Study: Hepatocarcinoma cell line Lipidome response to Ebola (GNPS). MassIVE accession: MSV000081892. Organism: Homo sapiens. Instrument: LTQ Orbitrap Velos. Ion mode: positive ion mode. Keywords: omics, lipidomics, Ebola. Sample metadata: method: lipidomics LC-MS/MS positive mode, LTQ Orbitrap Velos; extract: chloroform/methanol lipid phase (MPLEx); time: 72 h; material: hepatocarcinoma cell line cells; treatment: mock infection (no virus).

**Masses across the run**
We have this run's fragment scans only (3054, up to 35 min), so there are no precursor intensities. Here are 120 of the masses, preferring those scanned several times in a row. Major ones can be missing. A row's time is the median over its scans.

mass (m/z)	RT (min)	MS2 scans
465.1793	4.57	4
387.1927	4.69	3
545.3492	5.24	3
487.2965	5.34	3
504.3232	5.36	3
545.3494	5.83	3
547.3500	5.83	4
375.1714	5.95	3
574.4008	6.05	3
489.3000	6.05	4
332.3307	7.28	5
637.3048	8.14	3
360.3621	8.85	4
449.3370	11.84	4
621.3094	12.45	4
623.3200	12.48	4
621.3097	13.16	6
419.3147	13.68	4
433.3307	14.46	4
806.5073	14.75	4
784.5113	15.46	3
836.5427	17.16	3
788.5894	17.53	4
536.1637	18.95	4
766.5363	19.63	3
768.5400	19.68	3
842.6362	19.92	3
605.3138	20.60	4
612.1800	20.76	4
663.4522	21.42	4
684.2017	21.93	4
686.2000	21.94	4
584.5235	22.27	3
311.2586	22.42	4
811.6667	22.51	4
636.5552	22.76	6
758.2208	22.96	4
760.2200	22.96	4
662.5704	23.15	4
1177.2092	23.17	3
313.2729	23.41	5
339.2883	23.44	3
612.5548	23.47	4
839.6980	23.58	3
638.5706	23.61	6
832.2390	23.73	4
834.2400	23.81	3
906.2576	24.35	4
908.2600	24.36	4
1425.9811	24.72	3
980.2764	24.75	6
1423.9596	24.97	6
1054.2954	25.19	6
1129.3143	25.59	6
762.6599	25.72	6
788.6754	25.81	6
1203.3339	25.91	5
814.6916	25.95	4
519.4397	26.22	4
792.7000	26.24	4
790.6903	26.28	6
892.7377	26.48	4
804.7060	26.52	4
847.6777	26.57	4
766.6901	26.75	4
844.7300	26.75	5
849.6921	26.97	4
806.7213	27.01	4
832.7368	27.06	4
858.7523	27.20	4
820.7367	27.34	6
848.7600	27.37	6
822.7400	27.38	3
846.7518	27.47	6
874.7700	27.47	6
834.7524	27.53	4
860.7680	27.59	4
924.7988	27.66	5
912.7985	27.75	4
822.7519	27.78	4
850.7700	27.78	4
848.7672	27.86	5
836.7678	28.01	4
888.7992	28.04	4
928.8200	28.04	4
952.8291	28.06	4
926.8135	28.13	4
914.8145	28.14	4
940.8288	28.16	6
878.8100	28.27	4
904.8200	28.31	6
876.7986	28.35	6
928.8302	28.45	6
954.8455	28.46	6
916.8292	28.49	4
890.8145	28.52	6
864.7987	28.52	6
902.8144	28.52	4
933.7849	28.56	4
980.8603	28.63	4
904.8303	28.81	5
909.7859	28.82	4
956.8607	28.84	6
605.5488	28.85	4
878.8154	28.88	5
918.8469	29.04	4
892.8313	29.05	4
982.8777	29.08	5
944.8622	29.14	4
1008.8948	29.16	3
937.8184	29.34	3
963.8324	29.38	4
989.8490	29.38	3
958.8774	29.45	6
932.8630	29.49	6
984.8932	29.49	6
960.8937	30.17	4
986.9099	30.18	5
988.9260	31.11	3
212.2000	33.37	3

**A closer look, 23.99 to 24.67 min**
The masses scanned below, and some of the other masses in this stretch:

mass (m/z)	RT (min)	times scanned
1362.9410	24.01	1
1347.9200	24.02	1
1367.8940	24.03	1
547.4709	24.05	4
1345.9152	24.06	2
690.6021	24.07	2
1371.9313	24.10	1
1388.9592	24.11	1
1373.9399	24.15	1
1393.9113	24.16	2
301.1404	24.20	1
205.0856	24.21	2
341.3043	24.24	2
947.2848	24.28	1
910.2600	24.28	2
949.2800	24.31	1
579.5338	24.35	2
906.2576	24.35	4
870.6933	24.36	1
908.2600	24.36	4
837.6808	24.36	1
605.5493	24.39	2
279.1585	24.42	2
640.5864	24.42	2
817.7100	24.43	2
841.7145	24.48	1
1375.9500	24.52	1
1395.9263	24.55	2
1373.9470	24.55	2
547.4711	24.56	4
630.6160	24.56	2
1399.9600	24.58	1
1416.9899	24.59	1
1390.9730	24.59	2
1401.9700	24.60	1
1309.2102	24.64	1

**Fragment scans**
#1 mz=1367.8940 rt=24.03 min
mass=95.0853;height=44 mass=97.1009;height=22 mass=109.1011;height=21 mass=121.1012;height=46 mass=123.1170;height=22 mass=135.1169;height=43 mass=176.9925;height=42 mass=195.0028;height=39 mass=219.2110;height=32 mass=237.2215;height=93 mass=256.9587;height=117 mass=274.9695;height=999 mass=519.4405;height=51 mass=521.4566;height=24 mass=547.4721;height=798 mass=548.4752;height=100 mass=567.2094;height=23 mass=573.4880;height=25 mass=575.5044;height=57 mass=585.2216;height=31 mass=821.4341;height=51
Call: Best ion formula, uncertain: C73H134NaO17P2+.

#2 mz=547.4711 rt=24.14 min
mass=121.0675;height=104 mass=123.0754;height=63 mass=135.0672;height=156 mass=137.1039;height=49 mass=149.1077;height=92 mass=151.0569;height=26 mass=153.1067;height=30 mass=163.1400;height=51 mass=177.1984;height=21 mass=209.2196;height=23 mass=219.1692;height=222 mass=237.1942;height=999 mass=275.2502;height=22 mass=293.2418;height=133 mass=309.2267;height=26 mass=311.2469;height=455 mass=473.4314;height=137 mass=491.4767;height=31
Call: Best ion formula, uncertain: C35H63O4+. A better scan would help confirm this. Much of the strong signal is not assigned to this ion.

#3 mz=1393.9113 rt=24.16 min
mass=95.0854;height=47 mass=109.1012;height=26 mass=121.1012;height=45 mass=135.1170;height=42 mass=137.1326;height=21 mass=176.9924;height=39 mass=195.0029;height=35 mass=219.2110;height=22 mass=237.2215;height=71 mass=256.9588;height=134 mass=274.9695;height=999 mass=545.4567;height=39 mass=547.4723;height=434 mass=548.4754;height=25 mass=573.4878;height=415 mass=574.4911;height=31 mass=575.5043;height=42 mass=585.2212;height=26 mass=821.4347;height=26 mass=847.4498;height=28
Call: A weak lead: CL 66:5, C75H136O17P2, [M+Na]+.

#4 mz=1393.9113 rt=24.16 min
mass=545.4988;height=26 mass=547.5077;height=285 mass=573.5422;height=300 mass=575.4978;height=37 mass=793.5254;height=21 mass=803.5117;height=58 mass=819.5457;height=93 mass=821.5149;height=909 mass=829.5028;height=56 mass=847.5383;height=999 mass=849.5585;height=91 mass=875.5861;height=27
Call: Best ion formula, uncertain: C75H136NaO17P2+. A better scan would help confirm this. Much of the strong signal is not assigned to this ion.

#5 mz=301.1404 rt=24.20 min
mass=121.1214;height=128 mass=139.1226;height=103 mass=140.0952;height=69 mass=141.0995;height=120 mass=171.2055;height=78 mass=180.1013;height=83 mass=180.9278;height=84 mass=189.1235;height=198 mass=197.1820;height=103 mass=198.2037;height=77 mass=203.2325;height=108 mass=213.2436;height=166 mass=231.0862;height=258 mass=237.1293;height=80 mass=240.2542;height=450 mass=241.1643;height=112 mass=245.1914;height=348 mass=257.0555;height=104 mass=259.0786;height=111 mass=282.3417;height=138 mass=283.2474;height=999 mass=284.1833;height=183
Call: The ion is C16H22NaO4+. Another ion of the same compound would help confirm this. Much of the strong signal is not assigned to this ion.

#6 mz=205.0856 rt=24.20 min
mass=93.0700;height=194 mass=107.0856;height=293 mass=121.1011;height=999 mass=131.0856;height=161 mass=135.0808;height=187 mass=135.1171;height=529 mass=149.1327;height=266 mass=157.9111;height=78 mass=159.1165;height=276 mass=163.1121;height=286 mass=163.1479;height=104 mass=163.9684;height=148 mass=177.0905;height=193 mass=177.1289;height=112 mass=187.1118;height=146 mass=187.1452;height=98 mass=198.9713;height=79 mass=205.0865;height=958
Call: Losses from the precursor: CO to 177.0905, C2H2O3 to 131.0856. The ion is C12H13O3+. A better scan would help confirm this.

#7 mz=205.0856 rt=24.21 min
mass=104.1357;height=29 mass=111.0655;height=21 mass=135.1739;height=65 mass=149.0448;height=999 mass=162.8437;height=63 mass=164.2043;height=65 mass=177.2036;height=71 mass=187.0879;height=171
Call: Best ion formula, uncertain: C12H13O3+. Much of the strong signal is not assigned to this ion.

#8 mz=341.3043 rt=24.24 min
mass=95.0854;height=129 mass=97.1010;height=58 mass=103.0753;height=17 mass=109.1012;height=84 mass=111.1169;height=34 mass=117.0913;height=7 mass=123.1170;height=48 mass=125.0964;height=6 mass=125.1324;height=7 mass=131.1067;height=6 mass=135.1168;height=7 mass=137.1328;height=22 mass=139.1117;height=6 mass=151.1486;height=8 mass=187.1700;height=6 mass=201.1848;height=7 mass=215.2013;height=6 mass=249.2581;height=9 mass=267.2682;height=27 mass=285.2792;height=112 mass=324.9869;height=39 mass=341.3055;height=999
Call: The ion is C21H41O3+. Likely class: Glycerolipids.

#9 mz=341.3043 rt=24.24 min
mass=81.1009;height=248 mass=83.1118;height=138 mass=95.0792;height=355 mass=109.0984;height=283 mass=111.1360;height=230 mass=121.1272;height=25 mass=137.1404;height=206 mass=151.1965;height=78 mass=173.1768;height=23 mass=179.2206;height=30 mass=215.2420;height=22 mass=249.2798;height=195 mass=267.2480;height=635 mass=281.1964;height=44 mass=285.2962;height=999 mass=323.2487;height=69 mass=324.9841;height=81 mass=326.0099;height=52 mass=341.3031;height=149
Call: The ion is C21H41O3+. A better scan would help confirm this. Much of the strong signal is not assigned to this ion.

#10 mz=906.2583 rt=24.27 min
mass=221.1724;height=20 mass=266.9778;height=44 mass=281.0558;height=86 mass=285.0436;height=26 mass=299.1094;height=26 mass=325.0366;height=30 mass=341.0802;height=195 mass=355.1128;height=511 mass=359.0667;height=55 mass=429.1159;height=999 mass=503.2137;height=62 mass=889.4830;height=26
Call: Likely siloxane background ion. A better scan would help confirm this.

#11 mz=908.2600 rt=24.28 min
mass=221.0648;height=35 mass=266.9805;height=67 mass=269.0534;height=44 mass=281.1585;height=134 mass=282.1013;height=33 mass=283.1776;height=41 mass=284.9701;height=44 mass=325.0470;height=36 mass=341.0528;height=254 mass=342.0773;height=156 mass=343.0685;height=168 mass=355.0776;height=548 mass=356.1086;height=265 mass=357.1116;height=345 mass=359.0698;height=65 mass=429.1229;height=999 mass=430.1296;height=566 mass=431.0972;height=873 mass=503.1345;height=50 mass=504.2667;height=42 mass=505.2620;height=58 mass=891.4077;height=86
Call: Likely siloxane background ion. A better scan would help confirm this.

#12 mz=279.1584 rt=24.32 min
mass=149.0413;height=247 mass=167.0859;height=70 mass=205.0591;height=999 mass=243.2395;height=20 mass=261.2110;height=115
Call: The ion is C16H23O4+. A better scan would help confirm this. Much of the strong signal is not assigned to this ion.

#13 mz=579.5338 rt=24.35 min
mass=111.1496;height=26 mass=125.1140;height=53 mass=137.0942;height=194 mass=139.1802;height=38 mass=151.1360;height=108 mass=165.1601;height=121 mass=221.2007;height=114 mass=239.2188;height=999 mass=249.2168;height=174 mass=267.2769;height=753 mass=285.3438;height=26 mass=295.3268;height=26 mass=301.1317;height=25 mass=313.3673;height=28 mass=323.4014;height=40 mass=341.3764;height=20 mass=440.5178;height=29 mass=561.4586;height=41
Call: The ion is C37H71O4+. A better scan would help confirm this.

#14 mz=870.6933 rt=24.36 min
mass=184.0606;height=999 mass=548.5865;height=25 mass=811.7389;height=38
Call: Likely formula C50H96NO8P ([M+H]+, ion C50H97NO8P+). Likely class: Glycerophospholipids. A better scan would help confirm this.

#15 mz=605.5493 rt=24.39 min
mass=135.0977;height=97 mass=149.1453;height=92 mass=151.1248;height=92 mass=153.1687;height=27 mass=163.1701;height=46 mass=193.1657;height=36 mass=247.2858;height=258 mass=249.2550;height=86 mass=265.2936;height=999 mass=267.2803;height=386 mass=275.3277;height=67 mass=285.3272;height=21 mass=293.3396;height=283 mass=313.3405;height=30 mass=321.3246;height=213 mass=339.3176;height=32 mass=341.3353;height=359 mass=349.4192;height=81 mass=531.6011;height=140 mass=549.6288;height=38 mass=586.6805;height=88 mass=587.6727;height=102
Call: Best ion formula, uncertain: C39H73O4+. A better scan would help confirm this.

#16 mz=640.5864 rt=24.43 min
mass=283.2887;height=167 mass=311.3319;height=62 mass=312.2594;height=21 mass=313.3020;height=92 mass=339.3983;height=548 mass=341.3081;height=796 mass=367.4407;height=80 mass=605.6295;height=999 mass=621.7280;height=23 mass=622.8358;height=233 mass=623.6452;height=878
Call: Best ion formula, uncertain: C39H78NO5+. Much of the strong signal is not assigned to this ion.

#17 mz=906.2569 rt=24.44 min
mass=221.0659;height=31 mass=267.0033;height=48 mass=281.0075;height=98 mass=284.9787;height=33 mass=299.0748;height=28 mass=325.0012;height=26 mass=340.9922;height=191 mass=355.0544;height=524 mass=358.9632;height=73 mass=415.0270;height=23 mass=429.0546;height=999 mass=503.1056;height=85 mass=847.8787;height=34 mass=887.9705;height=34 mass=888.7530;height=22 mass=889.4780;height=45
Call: Likely siloxane background ion. A better scan would help confirm this.

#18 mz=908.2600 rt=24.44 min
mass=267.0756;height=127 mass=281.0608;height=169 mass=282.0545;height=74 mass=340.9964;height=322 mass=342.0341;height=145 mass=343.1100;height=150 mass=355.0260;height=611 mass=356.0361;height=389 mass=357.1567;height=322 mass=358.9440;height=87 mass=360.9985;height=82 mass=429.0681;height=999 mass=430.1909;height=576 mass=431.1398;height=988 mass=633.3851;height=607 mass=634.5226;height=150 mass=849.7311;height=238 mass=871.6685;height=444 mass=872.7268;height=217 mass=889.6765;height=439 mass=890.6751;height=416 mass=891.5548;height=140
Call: Likely siloxane background ion. A better scan would help confirm this.

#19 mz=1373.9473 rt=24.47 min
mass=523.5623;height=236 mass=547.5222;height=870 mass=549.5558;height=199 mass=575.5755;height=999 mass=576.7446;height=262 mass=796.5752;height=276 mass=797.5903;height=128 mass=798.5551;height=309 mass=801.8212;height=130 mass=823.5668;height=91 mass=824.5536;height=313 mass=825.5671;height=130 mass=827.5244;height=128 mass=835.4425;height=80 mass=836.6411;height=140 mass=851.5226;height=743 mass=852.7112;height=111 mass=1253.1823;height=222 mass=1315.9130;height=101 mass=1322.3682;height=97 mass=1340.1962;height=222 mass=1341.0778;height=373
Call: Best ion formula, uncertain: C75H139O17P2+. Another ion of the same compound would help confirm this. Much of the strong signal is not assigned to this ion.

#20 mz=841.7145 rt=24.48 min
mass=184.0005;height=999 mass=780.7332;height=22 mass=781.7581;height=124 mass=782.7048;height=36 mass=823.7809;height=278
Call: Probably SM 44:2;O2, C49H97N2O6P, as [M+H]+. A better scan would help confirm this.

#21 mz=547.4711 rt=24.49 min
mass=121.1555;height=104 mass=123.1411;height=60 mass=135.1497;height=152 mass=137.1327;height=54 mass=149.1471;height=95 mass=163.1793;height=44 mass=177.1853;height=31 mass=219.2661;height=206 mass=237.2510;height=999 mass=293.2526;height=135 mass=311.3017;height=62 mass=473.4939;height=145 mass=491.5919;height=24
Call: The ion is C35H63O4+. A better scan would help confirm this. Much of the strong signal is not assigned to this ion.

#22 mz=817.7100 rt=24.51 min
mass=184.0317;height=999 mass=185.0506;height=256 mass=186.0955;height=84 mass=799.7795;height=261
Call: Best ion formula, uncertain: C47H98N2O6P+. A better scan would help confirm this.

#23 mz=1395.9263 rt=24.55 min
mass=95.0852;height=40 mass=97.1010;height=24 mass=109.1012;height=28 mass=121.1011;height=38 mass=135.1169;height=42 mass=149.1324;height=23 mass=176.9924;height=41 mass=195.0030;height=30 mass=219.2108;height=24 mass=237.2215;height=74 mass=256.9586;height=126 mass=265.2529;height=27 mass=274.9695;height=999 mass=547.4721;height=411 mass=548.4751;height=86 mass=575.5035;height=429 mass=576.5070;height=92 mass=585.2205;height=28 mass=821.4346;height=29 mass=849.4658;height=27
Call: Likely formula C75H138O17P2 ([M+Na]+, ion C75H138NaO17P2+).

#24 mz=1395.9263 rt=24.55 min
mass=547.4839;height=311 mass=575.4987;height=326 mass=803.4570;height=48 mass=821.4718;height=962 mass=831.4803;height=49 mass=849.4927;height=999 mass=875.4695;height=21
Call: Best ion formula, uncertain: C75H138NaO17P2+. A better scan would help confirm this. Much of the strong signal is not assigned to this ion.

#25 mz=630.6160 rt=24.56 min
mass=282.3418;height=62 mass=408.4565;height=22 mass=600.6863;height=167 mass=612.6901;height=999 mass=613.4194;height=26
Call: The ion is C42H80NO2+. A better scan would help confirm this. Much of the strong signal is not assigned to this ion.

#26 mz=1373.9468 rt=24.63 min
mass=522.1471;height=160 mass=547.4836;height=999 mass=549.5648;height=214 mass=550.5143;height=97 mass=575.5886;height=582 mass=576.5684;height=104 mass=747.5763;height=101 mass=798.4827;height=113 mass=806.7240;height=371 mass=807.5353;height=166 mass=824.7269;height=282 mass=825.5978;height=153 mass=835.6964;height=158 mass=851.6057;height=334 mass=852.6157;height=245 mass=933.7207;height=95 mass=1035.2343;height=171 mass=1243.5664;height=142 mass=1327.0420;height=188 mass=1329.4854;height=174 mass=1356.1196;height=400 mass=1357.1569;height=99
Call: Elutes with scan 23, and the two masses fit one molecule, C75H138O17P2, as [M+Na]+ there and [M+H]+ here. The ion is then C75H139O17P2+.

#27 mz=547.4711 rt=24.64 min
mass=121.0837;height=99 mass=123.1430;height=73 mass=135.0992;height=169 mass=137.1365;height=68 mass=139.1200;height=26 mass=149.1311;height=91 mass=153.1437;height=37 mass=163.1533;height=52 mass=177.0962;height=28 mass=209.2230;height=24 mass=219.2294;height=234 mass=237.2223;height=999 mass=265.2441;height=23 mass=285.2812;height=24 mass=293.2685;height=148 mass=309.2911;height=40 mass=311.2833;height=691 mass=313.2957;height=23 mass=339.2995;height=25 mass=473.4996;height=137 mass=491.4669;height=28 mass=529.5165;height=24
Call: Best ion formula, uncertain: C35H63O4+.

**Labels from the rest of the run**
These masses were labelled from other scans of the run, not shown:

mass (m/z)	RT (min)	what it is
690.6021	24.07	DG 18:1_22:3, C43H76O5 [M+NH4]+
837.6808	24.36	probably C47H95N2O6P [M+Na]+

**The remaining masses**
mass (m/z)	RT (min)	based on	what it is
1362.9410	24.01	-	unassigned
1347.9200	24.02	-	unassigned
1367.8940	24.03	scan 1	tentatively C73H134NaO17P2+
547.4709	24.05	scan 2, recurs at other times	tentatively C35H63O4+ (the spectrum may be mixed) (perhaps background, or a peak's tail)
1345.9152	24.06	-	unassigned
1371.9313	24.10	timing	probably [M+H]+ of the molecule that gives 1393.9113 (tentatively CL 66:5)
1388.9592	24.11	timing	probably [M+NH4]+ of the molecule that gives 1393.9113 (tentatively CL 66:5)
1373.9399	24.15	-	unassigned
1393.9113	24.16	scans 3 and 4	tentatively CL 66:5, C75H136O17P2 [M+Na]+
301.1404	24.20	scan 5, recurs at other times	probably C16H22NaO4+ (the spectrum may be mixed) (perhaps background, or a peak's tail)
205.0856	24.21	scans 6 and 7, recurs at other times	probably C12H13O3+ (perhaps background, or a peak's tail)
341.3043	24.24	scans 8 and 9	C21H41O3+
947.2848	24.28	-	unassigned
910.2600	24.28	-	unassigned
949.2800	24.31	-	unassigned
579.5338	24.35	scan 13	probably C37H71O4+
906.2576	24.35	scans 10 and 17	probably a siloxane background ion
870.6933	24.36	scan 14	probably C50H96NO8P [M+H]+
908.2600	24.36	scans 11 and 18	probably a siloxane background ion
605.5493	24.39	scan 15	tentatively C39H73O4+
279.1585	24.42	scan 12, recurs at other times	probably C16H23O4+ (the spectrum may be mixed) (perhaps background, or a peak's tail)
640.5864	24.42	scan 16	tentatively C39H78NO5+ (the spectrum may be mixed)
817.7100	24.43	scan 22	tentatively C47H98N2O6P+
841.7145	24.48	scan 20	likely SM 44:2;O2, C49H97N2O6P [M+H]+
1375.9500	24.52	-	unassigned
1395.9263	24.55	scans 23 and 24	probably C75H138O17P2 [M+Na]+
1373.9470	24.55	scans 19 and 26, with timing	probably [M+H]+ of the molecule that gives 1395.9263 (C75H138O17P2)
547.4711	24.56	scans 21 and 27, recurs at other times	probably C35H63O4+ (the spectrum may be mixed) (perhaps background, or a peak's tail)
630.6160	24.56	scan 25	probably C42H80NO2+ (the spectrum may be mixed)
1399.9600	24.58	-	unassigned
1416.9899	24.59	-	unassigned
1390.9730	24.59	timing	probably [M+NH4]+ of the molecule that gives 1395.9263 (C75H138O17P2)
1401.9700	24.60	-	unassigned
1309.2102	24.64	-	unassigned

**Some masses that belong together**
- At 24.16 min, 3 masses probably come from one molecule, tentatively CL 66:5 (C75H136O17P2): 1393.9113 [M+Na]+, 1371.9313 [M+H]+ and 1388.9592 [M+NH4]+.
- At 24.55 min, 3 masses probably come from one molecule, C75H138O17P2: 1395.9263 [M+Na]+, 1373.9470 [M+H]+ and 1390.9730 [M+NH4]+.